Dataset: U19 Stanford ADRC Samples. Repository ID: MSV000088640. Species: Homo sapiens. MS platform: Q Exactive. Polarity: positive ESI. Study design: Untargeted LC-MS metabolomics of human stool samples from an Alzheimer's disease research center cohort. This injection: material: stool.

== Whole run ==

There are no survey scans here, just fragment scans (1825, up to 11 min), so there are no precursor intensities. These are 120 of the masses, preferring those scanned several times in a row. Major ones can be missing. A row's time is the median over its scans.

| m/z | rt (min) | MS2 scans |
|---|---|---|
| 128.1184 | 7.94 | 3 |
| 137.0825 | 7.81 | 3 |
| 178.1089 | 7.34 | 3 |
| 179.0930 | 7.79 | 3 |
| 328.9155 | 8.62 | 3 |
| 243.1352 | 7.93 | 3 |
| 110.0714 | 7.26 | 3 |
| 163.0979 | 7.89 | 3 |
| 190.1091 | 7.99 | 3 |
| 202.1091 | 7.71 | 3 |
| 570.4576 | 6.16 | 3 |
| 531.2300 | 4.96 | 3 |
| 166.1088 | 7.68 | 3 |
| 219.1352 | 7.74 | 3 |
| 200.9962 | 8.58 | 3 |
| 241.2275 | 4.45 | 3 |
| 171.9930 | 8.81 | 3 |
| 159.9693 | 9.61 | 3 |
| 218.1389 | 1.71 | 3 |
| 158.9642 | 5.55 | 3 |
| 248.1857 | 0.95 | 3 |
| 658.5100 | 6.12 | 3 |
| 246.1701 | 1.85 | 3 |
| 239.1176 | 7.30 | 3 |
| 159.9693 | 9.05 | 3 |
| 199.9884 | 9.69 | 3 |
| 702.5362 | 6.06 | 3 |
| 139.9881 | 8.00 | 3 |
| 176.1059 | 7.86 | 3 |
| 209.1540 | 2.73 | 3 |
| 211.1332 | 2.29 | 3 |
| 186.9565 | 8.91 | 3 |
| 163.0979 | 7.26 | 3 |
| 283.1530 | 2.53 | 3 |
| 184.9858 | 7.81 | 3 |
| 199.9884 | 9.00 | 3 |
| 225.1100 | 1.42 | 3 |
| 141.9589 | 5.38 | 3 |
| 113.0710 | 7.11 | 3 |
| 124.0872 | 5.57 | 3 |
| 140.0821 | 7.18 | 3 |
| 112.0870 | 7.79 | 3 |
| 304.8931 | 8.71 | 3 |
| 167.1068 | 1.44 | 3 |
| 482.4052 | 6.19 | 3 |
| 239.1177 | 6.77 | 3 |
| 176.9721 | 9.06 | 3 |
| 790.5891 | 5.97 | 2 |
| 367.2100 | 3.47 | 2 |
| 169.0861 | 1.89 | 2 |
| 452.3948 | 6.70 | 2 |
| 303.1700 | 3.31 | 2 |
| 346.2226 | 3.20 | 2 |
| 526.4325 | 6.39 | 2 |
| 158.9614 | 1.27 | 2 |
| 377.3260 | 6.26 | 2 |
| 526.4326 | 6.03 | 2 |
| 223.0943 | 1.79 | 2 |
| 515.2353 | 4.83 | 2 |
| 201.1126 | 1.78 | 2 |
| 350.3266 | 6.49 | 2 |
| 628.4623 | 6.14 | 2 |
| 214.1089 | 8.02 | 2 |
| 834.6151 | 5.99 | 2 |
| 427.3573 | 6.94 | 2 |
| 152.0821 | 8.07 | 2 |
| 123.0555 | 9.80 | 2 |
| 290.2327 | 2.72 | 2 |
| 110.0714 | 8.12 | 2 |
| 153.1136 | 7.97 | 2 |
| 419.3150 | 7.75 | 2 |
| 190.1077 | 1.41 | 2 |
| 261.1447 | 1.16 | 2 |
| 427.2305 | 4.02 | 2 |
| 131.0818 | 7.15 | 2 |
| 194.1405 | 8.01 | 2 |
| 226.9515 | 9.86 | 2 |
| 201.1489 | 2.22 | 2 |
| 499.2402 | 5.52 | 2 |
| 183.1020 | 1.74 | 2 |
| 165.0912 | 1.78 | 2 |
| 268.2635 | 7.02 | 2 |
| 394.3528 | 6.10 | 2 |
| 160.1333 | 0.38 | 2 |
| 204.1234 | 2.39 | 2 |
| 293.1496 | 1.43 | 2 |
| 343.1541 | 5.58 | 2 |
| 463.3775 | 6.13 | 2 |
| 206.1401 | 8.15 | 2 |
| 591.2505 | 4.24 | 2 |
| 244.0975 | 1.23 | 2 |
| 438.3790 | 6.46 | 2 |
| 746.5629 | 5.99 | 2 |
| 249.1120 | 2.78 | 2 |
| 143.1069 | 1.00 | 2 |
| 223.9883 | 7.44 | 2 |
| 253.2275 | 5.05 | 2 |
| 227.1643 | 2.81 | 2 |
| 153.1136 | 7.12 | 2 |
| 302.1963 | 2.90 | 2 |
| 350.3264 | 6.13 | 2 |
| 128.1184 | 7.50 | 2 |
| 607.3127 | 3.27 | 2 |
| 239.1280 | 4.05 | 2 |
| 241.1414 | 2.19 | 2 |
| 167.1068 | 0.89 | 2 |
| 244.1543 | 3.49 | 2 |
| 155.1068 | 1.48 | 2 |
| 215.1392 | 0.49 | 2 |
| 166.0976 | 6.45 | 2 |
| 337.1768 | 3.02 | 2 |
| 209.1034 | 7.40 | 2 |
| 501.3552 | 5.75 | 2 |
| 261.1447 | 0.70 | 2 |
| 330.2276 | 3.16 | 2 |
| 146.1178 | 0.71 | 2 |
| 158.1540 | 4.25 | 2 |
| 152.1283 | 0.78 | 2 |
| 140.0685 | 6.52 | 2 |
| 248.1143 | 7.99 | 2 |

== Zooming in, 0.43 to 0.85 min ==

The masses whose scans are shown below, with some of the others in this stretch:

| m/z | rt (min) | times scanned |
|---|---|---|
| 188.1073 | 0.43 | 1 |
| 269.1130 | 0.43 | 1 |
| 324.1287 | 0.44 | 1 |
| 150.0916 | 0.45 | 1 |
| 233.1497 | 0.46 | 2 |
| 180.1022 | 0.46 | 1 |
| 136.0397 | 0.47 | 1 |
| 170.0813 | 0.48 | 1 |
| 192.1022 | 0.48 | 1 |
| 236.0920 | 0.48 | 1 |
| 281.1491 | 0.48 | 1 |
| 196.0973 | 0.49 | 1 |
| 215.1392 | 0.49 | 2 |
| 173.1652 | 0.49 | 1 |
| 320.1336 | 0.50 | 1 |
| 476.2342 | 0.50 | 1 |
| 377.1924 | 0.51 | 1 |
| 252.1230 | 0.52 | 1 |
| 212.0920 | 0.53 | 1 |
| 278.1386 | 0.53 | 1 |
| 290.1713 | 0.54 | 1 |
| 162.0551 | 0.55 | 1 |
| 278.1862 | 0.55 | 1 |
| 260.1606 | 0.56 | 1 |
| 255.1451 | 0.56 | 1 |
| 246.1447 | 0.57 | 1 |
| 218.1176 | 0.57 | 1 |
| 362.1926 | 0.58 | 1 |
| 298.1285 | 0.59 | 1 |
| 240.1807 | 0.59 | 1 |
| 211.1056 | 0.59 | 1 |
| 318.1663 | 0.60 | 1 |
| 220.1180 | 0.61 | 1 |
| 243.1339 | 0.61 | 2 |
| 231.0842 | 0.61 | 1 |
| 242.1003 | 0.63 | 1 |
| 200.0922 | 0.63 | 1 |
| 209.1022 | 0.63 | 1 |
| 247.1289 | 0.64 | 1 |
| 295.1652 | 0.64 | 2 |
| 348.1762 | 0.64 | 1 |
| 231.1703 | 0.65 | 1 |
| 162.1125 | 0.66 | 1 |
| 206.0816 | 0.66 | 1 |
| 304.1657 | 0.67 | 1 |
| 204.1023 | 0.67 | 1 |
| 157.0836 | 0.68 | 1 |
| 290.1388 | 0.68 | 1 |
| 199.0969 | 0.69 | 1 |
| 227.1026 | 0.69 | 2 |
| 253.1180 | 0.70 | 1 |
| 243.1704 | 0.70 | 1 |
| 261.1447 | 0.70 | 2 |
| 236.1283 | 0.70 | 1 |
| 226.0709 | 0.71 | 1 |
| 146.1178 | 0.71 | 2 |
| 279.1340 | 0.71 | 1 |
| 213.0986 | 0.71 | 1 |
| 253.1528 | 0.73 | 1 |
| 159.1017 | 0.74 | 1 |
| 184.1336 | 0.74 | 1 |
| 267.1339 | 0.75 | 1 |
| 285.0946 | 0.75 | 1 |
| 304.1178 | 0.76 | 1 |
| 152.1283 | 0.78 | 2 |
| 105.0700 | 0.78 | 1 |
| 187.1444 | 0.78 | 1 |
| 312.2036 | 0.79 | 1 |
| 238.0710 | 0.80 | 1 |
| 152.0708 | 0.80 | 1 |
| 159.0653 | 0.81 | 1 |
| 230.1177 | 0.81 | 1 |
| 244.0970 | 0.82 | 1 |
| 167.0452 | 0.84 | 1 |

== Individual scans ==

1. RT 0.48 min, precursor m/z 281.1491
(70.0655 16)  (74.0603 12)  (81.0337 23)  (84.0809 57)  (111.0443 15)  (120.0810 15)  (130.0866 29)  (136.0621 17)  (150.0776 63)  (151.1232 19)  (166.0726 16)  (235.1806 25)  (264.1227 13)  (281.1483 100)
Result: Neutral losses: NH3 to 264.1227. Fragments with one fitting formula: 166.0726 C6H8N5O+, 151.1232 C9H15N2+, 150.0776 C6H8N5+, 136.0621 C5H6N5+, 130.0866 C6H12NO2+, 120.0810 C8H10N+, 111.0443 C6H7O2+, 84.0809 C5H10N+, 81.0337 C5H5O+, 74.0603 C3H8NO+, 70.0655 C4H8N+. Often a marker: 136.0621 (protonated adenine), 120.0810 (phenylalanine immonium), 84.0809 (lysine or pipecolate immonium); isomers are possible.

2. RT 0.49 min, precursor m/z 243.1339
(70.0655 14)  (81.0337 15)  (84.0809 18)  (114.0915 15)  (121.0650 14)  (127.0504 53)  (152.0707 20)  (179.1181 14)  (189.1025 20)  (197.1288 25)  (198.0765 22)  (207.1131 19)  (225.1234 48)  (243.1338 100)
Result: Ion C11H19N2O4+, likely [M+H]+ of C11H18N2O4; structure open. This scan alone may not settle the call.
Annotated peaks:
- 243.1338 = C11H19N2O4+ precursor
- 225.1234 = C11H17N2O3+ loss of H2O
- 207.1131 = C11H15N2O2+ loss of 2 H2O
- 198.0765 = C9H12NO4+ loss of C2H7N
- 197.1288 = C10H17N2O2+ loss of CH2O2
- 189.1025 = C11H13N2O+ loss of 3 H2O
- 179.1181 = C10H15N2O+ loss of CH2O2 + H2O
- 152.0707 = C8H10NO2+ loss of C3H9NO2
- 127.0504 = C5H7N2O2+
- 121.0650 = C8H9O+
- 114.0915 = C6H12NO+
- 84.0809 = C5H10N+
- 81.0337 = C5H5O+
- 70.0655 = C4H8N+

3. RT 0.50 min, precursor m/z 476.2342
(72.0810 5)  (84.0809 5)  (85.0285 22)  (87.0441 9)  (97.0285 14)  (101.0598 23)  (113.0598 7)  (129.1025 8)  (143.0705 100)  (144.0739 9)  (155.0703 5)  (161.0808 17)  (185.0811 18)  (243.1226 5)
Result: Ion C18H38NO13+, likely [M+NH4]+ of C18H34O13; structure open.
Annotated peaks:
- 243.1226 = C12H19O5+
- 185.0811 = C9H13O4+
- 161.0808 = C7H13O4+
- 155.0703 = C8H11O3+
- 143.0705 = C7H11O3+
- 113.0598 = C6H9O2+
- 101.0598 = C5H9O2+
- 97.0285 = C5H5O2+
- 87.0441 = C4H7O2+
- 85.0285 = C4H5O2+

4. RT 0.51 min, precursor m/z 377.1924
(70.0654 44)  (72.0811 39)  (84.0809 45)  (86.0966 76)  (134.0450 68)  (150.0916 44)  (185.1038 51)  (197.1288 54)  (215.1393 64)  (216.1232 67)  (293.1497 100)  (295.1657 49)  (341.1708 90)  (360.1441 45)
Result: Ion formula probably C16H29N2O8+.
Annotated peaks:
- 341.1708 = C16H25N2O6+ loss of 2 H2O
- 295.1657 = C15H23N2O4+
- 293.1497 = C15H21N2O4+
- 216.1232 = C10H18NO4+
- 215.1393 = C10H19N2O3+
- 197.1288 = C10H17N2O2+
- 150.0916 = C9H12NO+
- 134.0450 = C4H8NO4+
- 86.0966 = C5H12N+
- 84.0809 = C5H10N+
- 72.0811 = C4H10N+
- 70.0654 = C4H8N+

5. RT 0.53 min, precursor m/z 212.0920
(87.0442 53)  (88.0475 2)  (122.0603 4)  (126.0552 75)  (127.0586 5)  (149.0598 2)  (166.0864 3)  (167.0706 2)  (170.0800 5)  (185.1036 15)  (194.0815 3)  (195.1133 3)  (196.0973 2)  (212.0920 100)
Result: Ion formula probably C10H14NO4+.
Annotated peaks:
- 212.0920 = C10H14NO4+ precursor
- 126.0552 = C6H8NO2+ loss of C4H6O2
- 122.0603 = C7H8NO+ loss of C3H6O3
- 87.0442 = C4H7O2+

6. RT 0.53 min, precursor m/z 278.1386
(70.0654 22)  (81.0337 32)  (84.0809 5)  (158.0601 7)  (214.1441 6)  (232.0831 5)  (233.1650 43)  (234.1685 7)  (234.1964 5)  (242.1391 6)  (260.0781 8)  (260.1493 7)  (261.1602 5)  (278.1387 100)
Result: The ion is C15H20NO4+. This scan alone may not settle the call.

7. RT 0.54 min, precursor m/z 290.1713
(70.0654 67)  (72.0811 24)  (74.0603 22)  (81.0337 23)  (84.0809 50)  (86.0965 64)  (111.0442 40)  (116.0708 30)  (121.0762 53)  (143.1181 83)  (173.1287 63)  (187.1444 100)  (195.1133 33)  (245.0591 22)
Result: Ion formula probably C12H24N3O5+.
Annotated peaks:
- 195.1133 = C10H15N2O2+
- 187.1444 = C9H19N2O2+
- 173.1287 = C8H17N2O2+
- 143.1181 = C7H15N2O+
- 121.0762 = C7H9N2+
- 116.0708 = C5H10NO2+
- 111.0442 = C6H7O2+
- 86.0965 = C5H12N+
- 84.0809 = C5H10N+
- 81.0337 = C5H5O+
- 74.0603 = C3H8NO+
- 72.0811 = C4H10N+
- 70.0654 = C4H8N+

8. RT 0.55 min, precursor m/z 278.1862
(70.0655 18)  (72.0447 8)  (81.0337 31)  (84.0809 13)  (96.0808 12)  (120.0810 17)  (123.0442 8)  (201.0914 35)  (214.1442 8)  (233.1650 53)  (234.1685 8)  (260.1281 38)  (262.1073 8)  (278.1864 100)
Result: Ion formula probably C15H24N3O2+.
Annotated peaks:
- 278.1864 = C15H24N3O2+ precursor
- 233.1650 = C14H21N2O+ loss of CH3NO
- 123.0442 = C7H7O2+
- 120.0810 = C8H10N+
- 96.0808 = C6H10N+
- 84.0809 = C5H10N+
- 81.0337 = C5H5O+
- 72.0447 = C3H6NO+
- 70.0655 = C4H8N+

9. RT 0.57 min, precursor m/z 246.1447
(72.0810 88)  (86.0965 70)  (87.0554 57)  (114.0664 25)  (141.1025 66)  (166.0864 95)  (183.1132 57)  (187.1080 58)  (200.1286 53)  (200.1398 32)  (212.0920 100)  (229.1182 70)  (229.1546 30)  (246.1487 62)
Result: Ion C10H20N3O4+, likely [M+H]+ of C10H19N3O4; structure open.
Annotated peaks:
- 229.1182 = C10H17N2O4+ loss of NH3
- 200.1398 = C9H18N3O2+ loss of CH2O2
- 187.1080 = C8H15N2O3+ loss of C2H5NO
- 183.1132 = C9H15N2O2+ loss of CH5NO2
- 166.0864 = C9H12NO2+
- 141.1025 = C7H13N2O+
- 114.0664 = C4H8N3O+
- 87.0554 = C3H7N2O+
- 86.0965 = C5H12N+
- 72.0810 = C4H10N+

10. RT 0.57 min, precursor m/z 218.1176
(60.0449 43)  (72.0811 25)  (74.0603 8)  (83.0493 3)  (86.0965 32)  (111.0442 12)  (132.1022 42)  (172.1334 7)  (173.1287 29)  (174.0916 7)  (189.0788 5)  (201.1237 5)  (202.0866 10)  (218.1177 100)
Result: Ion formula probably C13H16NO2+.
Annotated peaks:
- 218.1177 = C13H16NO2+ precursor
- 202.0866 = C12H12NO2+ loss of CH4
- 189.0788 = C11H11NO2+•
- 174.0916 = C11H12NO+ loss of C2H4O
- 111.0442 = C6H7O2+
- 86.0965 = C5H12N+
- 83.0493 = C5H7O+
- 74.0603 = C3H8NO+
- 72.0811 = C4H10N+
- 60.0449 = C2H6NO+

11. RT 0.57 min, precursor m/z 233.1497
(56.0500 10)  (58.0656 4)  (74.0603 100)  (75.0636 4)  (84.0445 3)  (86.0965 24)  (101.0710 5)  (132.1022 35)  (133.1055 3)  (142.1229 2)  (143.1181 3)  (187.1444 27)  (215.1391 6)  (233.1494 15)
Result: Ion C10H21N2O4+, likely [M+H]+ of C10H20N2O4; structure open. Class: Carboxylic acids and derivatives.
Annotated peaks:
- 233.1494 = C10H21N2O4+ precursor
- 215.1391 = C10H19N2O3+ loss of H2O
- 187.1444 = C9H19N2O2+ loss of CH2O2
- 132.1022 = C6H14NO2+
- 101.0710 = C4H9N2O+
- 86.0965 = C5H12N+
- 74.0603 = C3H8NO+
- 58.0656 = C3H8N+
- 56.0500 = C3H6N+

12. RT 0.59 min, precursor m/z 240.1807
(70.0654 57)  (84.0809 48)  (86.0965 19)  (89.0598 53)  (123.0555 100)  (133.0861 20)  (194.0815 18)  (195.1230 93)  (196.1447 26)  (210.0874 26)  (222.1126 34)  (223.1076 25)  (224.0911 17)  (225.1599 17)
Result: The ion is C10H26NO5+. This scan alone may not settle the call.

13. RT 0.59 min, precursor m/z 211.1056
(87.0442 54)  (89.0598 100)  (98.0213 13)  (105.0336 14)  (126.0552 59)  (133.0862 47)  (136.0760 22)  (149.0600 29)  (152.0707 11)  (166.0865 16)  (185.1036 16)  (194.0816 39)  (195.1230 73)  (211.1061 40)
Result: The ion is C8H16N2NaO3+. This ion alone may not settle the call.
Annotated peaks:
- 211.1061 = C8H16N2NaO3+ precursor
- 152.0707 = C8H10NO2+
- 136.0760 = C8H10NO+
- 133.0862 = C6H13O3+ loss of C2H3N2Na
- 126.0552 = C6H8NO2+
- 105.0336 = C7H5O+
- 98.0213 = C2H5NNaO2+
- 89.0598 = C4H9O2+
- 87.0442 = C4H7O2+

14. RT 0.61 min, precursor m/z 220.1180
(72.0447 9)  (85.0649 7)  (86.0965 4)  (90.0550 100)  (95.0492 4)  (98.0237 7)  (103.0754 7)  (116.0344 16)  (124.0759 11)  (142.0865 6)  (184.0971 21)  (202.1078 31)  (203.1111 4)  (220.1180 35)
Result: Putatively pantothenic acid (C9H17NO5, [M+H]+): CC(C)(CO)C(O)C(=O)NCCC(=O)O.
Annotated peaks:
- 220.1180 = C9H18NO5+ precursor
- 202.1078 = C9H16NO4+ loss of H2O
- 184.0971 = C9H14NO3+ loss of 2 H2O
- 142.0865 = C7H12NO2+ loss of C2H6O3
- 124.0759 = C7H10NO+
- 116.0344 = C4H6NO3+ (*C(=O)NCCC(=O)O)
- 103.0754 = C5H11O2+ (*C(O)C(C)(C)CO)
- 98.0237 = C4H4NO2+
- 95.0492 = C6H7O+
- 90.0550 = C3H8NO2+
- 86.0965 = C5H12N+
- 85.0649 = C5H9O+
- 72.0447 = C3H6NO+

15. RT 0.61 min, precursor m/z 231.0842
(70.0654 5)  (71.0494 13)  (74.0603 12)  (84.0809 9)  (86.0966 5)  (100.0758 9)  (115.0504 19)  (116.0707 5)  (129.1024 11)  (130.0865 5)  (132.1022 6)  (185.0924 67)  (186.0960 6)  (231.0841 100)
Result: Fragments with one fitting formula: 115.0504 C4H7N2O2+, 100.0758 C5H10NO+, 84.0809 C5H10N+, 74.0603 C3H8NO+, 71.0494 C4H7O+, 70.0654 C4H8N+.

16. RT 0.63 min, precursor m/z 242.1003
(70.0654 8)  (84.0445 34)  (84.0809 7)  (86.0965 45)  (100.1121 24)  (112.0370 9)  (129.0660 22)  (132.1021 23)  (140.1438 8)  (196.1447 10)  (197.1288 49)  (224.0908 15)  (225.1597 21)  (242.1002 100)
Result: Comes out with scan 14, and the two masses fit one molecule, C9H17NO5, as [M+H]+ there and [M+Na]+ here. That would make the ion C9H17NNaO5+.
Annotated peaks:
- 242.1002 = C9H17NNaO5+ precursor
- 132.1021 = C6H14NO2+
- 112.0370 = C3H7NNaO2+
- 100.1121 = C6H14N+
- 86.0965 = C5H12N+
- 84.0809 = C5H10N+
- 84.0445 = C4H6NO+
- 70.0654 = C4H8N+

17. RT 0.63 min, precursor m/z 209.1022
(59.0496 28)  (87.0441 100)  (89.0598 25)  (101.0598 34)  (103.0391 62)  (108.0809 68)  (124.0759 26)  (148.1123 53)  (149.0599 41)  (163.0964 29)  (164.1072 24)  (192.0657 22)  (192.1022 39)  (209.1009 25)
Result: Neutral losses: CH2O2 to 163.0964. Fragments with one fitting formula: 124.0759 C7H10NO+, 108.0809 C7H10N+, 103.0391 C4H7O3+, 101.0598 C5H9O2+, 89.0598 C4H9O2+, 87.0441 C4H7O2+, 59.0496 C3H7O+. Often a marker: 89.0598 (polyethylene glycol unit); isomers are possible.

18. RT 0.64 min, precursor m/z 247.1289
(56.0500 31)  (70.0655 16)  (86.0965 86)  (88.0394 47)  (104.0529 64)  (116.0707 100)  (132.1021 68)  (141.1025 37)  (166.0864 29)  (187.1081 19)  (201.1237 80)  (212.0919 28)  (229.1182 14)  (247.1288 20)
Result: Tentatively Asp-Ile, CCC(C)C(NC(=O)C(N)CC(=O)O)C(=O)O or a related isomer (C10H18N2O5, [M+H]+).
Annotated peaks:
- 247.1288 = C10H19N2O5+ precursor
- 229.1182 = C10H17N2O4+ loss of H2O
- 212.0919 = C10H14NO4+ loss of H2O + NH3
- 201.1237 = C9H17N2O3+ loss of CH2O2
- 187.1081 = C8H15N2O3+ loss of C2H4O2
- 166.0864 = C9H12NO2+
- 141.1025 = C7H13N2O+
- 132.1021 = C6H14NO2+
- 116.0707 = C5H10NO2+
- 88.0394 = C3H6NO2+
- 86.0965 = C5H12N+
- 70.0655 = C4H8N+
- 56.0500 = C3H6N+

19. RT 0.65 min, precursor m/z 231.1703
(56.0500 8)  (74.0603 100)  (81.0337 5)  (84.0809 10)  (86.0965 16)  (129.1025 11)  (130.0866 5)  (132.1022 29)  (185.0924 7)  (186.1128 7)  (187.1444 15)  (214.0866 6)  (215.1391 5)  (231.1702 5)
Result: The ion is C11H23N2O3+. This scan alone may not settle the call.
Annotated peaks:
- 231.1702 = C11H23N2O3+ precursor
- 215.1391 = C10H19N2O3+ loss of CH4
- 187.1444 = C9H19N2O2+ loss of C2H4O
- 186.1128 = C9H16NO3+ loss of C2H7N
- 132.1022 = C6H14NO2+ loss of C5H9NO
- 130.0866 = C6H12NO2+
- 129.1025 = C6H13N2O+
- 86.0965 = C5H12N+
- 84.0809 = C5H10N+
- 81.0337 = C5H5O+
- 74.0603 = C3H8NO+
- 56.0500 = C3H6N+

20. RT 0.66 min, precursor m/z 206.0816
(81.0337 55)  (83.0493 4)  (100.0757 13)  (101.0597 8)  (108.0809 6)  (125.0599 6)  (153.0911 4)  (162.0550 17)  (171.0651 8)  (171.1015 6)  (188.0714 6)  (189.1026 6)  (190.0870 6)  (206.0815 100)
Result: Ion C11H12NO3+, likely [M+H]+ of C11H11NO3; structure open.
Annotated peaks:
- 206.0815 = C11H12NO3+ precursor
- 188.0714 = C11H10NO2+ loss of H2O
- 162.0550 = C9H8NO2+ loss of C2H4O
- 125.0599 = C7H9O2+ loss of C4H3NO
- 108.0809 = C7H10N+ loss of C4H2O3
- 101.0597 = C5H9O2+
- 83.0493 = C5H7O+
- 81.0337 = C5H5O+

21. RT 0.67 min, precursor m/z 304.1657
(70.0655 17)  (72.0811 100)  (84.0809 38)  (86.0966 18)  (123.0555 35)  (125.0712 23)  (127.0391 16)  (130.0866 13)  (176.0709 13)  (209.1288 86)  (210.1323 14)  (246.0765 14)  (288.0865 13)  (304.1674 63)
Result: Ion C16H22N3O3+, likely [M+H]+ of C16H21N3O3; structure open. This scan alone may not settle the call.
Annotated peaks:
- 304.1674 = C16H22N3O3+ precursor
- 209.1288 = C11H17N2O2+ loss of C5H5NO
- 176.0709 = C10H10NO2+
- 130.0866 = C6H12NO2+
- 127.0391 = C6H7O3+
- 125.0712 = C6H9N2O+
- 123.0555 = C6H7N2O+
- 86.0966 = C5H12N+
- 84.0809 = C5H10N+
- 72.0811 = C4H10N+
- 70.0655 = C4H8N+

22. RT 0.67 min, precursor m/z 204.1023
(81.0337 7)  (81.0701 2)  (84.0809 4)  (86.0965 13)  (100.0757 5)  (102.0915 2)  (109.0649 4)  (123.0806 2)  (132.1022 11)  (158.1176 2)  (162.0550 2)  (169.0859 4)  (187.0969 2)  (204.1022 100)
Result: Ion formula probably C12H14NO2+.

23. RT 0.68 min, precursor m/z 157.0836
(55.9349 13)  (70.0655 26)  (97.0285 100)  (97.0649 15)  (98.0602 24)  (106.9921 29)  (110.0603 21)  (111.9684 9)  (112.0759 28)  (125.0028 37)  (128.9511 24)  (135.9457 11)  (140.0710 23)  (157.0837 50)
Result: Fragments with one fitting formula: 112.0759 C6H10NO+, 110.0603 C6H8NO+, 98.0602 C5H8NO+, 97.0285 C5H5O2+.

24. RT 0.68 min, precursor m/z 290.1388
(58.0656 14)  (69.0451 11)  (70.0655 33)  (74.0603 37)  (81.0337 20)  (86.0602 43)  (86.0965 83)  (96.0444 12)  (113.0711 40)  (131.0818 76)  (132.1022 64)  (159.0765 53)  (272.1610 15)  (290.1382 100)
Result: Fragments with one fitting formula: 132.1022 C6H14NO2+, 131.0818 C5H11N2O2+, 113.0711 C5H9N2O+, 96.0444 C5H6NO+, 86.0965 C5H12N+, 86.0602 C4H8NO+, 81.0337 C5H5O+, 74.0603 C3H8NO+, 70.0655 C4H8N+, 69.0451 C3H5N2+, 58.0656 C3H8N+. Often a marker: 86.0965 (leucine or isoleucine immonium), 70.0655 (proline immonium); isomers are possible.

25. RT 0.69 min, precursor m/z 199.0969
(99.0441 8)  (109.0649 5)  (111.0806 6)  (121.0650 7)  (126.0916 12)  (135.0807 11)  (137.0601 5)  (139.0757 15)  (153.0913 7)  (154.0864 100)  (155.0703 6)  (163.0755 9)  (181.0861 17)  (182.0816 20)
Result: The ion is C10H15O4+. Some main peaks are unassigned, so the spectrum may be mixed.

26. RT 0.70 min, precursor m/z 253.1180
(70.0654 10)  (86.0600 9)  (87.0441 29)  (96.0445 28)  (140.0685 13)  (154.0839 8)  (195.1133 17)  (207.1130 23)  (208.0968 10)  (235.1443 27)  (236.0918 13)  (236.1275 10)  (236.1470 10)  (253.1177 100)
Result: Ion C12H17N2O4+, likely [M+H]+ of C12H16N2O4; structure open.
Annotated peaks:
- 253.1177 = C12H17N2O4+ precursor
- 236.0918 = C12H14NO4+ loss of NH3
- 208.0968 = C11H14NO3+ loss of CH3NO
- 207.1130 = C11H15N2O2+ loss of CH2O2
- 195.1133 = C10H15N2O2+ loss of C2H2O2
- 96.0445 = C5H6NO+
- 87.0441 = C4H7O2+
- 86.0600 = C4H8NO+
- 70.0654 = C4H8N+

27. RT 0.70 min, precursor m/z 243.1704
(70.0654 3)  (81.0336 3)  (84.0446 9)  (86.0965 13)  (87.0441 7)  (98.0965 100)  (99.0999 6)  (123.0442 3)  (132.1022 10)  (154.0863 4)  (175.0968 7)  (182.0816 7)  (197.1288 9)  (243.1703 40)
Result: Ion C12H23N2O3+, likely [M+H]+ of C12H22N2O3; structure open. Class: Carboxylic acids and derivatives.
Annotated peaks:
- 243.1703 = C12H23N2O3+ precursor
- 197.1288 = C10H17N2O2+ loss of C2H6O
- 154.0863 = C8H12NO2+ loss of C4H11NO
- 132.1022 = C6H14NO2+
- 98.0965 = C6H12N+
- 87.0441 = C4H7O2+
- 86.0965 = C5H12N+
- 84.0446 = C4H6NO+

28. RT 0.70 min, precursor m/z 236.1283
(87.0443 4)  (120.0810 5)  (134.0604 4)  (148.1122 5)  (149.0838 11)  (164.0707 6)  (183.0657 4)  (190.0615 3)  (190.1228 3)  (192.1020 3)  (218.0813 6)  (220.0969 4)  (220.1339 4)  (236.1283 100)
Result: Ion C13H18NO3+, likely [M+H]+ of C13H17NO3; structure open.
Annotated peaks:
- 236.1283 = C13H18NO3+ precursor
- 220.0969 = C12H14NO3+ loss of CH4
- 192.1020 = C11H14NO2+ loss of C2H4O
- 190.1228 = C12H16NO+ loss of CH2O2
- 164.0707 = C9H10NO2+ loss of C4H8O
- 149.0838 = C9H11NO+•
- 148.1122 = C10H14N+ loss of C3H4O3
- 134.0604 = C8H8NO+
- 120.0810 = C8H10N+
- 87.0443 = C4H7O2+

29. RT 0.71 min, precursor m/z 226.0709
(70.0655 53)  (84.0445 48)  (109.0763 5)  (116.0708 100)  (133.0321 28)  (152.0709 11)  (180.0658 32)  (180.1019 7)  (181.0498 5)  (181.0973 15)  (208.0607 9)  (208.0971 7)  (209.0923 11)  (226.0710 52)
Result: The ion is C10H12NO5+.

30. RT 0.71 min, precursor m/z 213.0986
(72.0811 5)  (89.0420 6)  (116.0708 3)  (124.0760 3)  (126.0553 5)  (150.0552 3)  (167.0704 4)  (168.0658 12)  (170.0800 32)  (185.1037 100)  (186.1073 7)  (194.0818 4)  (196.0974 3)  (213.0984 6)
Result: Ion C8H13N4O3+, likely [M+H]+ of C8H12N4O3; structure open.
Annotated peaks:
- 213.0984 = C8H13N4O3+ precursor
- 185.1037 = C7H13N4O2+ loss of CO
- 170.0800 = C6H10N4O2+•
- 126.0553 = C6H8NO2+ loss of C2H5N3O
- 72.0811 = C4H10N+
Possible structures for C8H12N4O3 [M+H]+ (probability):
- CN(C=O)c1c(N)n(C)c(=O)n(C)c1=O, p=0.48
- not listed, p=0.52

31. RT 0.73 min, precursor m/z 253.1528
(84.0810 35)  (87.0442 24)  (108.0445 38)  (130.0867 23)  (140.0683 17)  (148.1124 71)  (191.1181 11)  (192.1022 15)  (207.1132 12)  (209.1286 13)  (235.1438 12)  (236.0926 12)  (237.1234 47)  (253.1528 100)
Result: Ion C11H22N2NaO3+, likely [M+Na]+ of C11H22N2O3; structure open.
Annotated peaks:
- 253.1528 = C11H22N2NaO3+ precursor
- 148.1124 = C10H14N+
- 140.0683 = C5H11NNaO2+
- 130.0867 = C6H12NO2+
- 108.0445 = C6H6NO+
- 87.0442 = C4H7O2+
- 84.0810 = C5H10N+

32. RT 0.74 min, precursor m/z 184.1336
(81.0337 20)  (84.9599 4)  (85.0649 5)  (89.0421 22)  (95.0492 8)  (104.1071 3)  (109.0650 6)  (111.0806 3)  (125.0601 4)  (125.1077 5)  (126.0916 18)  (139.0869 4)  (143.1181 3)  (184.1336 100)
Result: Ion formula probably C10H18NO2+.
Annotated peaks:
- 184.1336 = C10H18NO2+ precursor
- 126.0916 = C7H12NO+ loss of C3H6O
- 125.0601 = C7H9O2+ loss of C3H9N
- 111.0806 = C7H11O+ loss of C3H7NO
- 109.0650 = C7H9O+ loss of C3H9NO
- 104.1071 = C5H14NO+ loss of C5H4O
- 95.0492 = C6H7O+ loss of C4H11NO
- 85.0649 = C5H9O+ loss of C5H9NO
- 81.0337 = C5H5O+

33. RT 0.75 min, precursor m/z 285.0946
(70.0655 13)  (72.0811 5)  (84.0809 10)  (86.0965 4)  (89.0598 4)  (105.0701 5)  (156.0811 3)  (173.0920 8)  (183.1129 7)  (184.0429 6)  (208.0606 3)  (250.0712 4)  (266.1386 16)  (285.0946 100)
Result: Fragments with one fitting formula: 173.0920 C7H13N2O3+, 105.0701 C8H9+, 89.0598 C4H9O2+, 84.0809 C5H10N+, 72.0811 C4H10N+, 70.0655 C4H8N+. Often a marker: 89.0598 (polyethylene glycol unit), 84.0809 (lysine or pipecolate immonium), 70.0655 (proline immonium); isomers are possible.

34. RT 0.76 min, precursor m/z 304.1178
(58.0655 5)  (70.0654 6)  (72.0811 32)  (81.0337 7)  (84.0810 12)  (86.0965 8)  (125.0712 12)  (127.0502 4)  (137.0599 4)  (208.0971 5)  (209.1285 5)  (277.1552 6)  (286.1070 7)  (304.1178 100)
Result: Neutral losses: H2O to 286.1070. Fragments with one fitting formula: 127.0502 C5H7N2O2+, 125.0712 C6H9N2O+, 86.0965 C5H12N+, 84.0810 C5H10N+, 81.0337 C5H5O+, 72.0811 C4H10N+, 70.0654 C4H8N+, 58.0655 C3H8N+. Often a marker: 86.0965 (leucine or isoleucine immonium), 84.0810 (lysine or pipecolate immonium), 70.0654 (proline immonium); isomers are possible.

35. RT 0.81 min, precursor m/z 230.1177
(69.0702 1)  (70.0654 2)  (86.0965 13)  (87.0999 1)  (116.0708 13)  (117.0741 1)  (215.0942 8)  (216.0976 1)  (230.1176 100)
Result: The ion is C14H16NO2+.
Annotated peaks:
- 230.1176 = C14H16NO2+ precursor
- 215.0942 = C13H13NO2+•
- 116.0708 = C5H10NO2+
- 70.0654 = C4H8N+
- 69.0702 = C5H9+

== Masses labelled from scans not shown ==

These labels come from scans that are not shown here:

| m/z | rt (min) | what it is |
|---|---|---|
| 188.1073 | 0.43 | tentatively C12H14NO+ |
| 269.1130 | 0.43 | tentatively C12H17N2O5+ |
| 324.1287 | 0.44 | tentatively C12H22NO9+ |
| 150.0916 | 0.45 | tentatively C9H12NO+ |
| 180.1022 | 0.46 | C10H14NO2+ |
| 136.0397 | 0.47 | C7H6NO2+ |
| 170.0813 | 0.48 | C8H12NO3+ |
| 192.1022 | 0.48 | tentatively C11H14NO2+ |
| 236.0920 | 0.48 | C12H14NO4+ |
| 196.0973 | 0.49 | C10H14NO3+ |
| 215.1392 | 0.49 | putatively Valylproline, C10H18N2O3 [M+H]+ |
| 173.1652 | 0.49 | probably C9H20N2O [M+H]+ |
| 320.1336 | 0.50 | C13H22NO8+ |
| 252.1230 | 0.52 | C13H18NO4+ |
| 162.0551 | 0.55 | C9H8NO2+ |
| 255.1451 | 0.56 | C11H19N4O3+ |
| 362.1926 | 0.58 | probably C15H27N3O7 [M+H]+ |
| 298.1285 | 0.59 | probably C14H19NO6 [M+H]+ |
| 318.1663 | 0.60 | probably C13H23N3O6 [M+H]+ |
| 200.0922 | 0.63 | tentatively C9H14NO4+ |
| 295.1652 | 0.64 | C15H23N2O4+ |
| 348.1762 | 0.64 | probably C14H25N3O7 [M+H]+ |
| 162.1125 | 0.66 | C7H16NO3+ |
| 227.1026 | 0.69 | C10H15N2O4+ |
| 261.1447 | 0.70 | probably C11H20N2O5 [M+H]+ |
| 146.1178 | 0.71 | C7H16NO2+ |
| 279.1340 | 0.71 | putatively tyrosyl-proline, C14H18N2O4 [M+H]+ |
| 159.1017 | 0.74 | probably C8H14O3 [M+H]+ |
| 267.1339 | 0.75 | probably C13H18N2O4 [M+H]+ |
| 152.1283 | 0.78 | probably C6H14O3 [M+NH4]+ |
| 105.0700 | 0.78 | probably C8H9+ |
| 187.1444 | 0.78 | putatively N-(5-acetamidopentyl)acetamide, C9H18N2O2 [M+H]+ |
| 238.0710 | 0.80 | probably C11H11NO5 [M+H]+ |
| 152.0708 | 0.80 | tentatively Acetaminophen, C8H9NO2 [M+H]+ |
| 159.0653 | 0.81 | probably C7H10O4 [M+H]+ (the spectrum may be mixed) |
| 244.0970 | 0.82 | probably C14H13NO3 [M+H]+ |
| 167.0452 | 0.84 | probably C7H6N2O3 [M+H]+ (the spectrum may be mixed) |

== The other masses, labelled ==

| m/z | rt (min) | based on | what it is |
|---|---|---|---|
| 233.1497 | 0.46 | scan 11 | probably C10H20N2O4 [M+H]+ |
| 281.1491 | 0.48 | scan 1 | no label |
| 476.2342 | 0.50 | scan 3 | probably C18H34O13 [M+NH4]+ |
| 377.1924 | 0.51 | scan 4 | tentatively C16H29N2O8+ |
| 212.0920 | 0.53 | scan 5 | tentatively C10H14NO4+ |
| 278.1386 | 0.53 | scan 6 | probably C15H20NO4+ |
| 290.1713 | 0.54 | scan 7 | tentatively C12H24N3O5+ |
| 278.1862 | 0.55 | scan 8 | tentatively C15H24N3O2+ |
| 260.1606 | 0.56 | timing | probably [M+NH4]+ of the molecule that gives 243.1339 (C11H18N2O4) |
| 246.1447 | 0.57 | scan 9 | probably C10H19N3O4 [M+H]+ |
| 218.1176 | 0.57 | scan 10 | tentatively C13H16NO2+ |
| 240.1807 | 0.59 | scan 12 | probably C10H26NO5+ |
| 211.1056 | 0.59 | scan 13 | probably C8H16N2NaO3+ |
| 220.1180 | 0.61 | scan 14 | putatively pantothenic acid, C9H17NO5 [M+H]+ |
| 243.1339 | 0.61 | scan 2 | probably C11H18N2O4 [M+H]+ |
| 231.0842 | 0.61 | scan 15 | no label |
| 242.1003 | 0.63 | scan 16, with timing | probably [M+Na]+ of the molecule that gives 220.1180 (putatively pantothenic acid) |
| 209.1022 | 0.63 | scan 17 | no label |
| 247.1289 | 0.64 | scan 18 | tentatively Asp-Ile or an isomer, C10H18N2O5 [M+H]+ |
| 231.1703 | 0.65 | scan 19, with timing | probably [M+H]+ of the molecule that gives 253.1528 (C11H22N2O3) |
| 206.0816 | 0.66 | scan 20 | probably C11H11NO3 [M+H]+ |
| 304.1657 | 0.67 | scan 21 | probably C16H21N3O3 [M+H]+ |
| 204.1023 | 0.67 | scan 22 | tentatively C12H14NO2+ |
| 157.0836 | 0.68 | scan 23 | no label |
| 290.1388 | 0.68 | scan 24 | no label |
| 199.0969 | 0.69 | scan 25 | probably C10H15O4+ (the spectrum may be mixed) |
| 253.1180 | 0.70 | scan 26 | probably C12H16N2O4 [M+H]+ |
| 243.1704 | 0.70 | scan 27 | probably C12H22N2O3 [M+H]+ |
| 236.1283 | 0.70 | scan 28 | probably C13H17NO3 [M+H]+ |
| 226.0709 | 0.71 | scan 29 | probably C10H12NO5+ |
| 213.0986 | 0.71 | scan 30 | probably C8H12N4O3 [M+H]+ |
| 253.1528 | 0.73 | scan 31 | probably C11H22N2O3 [M+Na]+ |
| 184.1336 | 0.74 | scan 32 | tentatively C10H18NO2+ |
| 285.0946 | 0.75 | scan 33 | no label |
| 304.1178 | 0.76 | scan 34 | no label |
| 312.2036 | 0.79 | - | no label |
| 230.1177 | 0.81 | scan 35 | C14H16NO2+ |

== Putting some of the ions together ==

- At 0.61 min, 2 masses probably come from one molecule, putatively pantothenic acid (C9H17NO5): 220.1180 [M+H]+ and 242.1003 [M+Na]+.
- At 0.61 min, 2 masses probably come from one molecule, C11H18N2O4: 243.1339 [M+H]+ and 260.1606 [M+NH4]+.
- At 0.73 min, 2 masses probably come from one molecule, C11H22N2O3: 253.1528 [M+Na]+ and 231.1703 [M+H]+.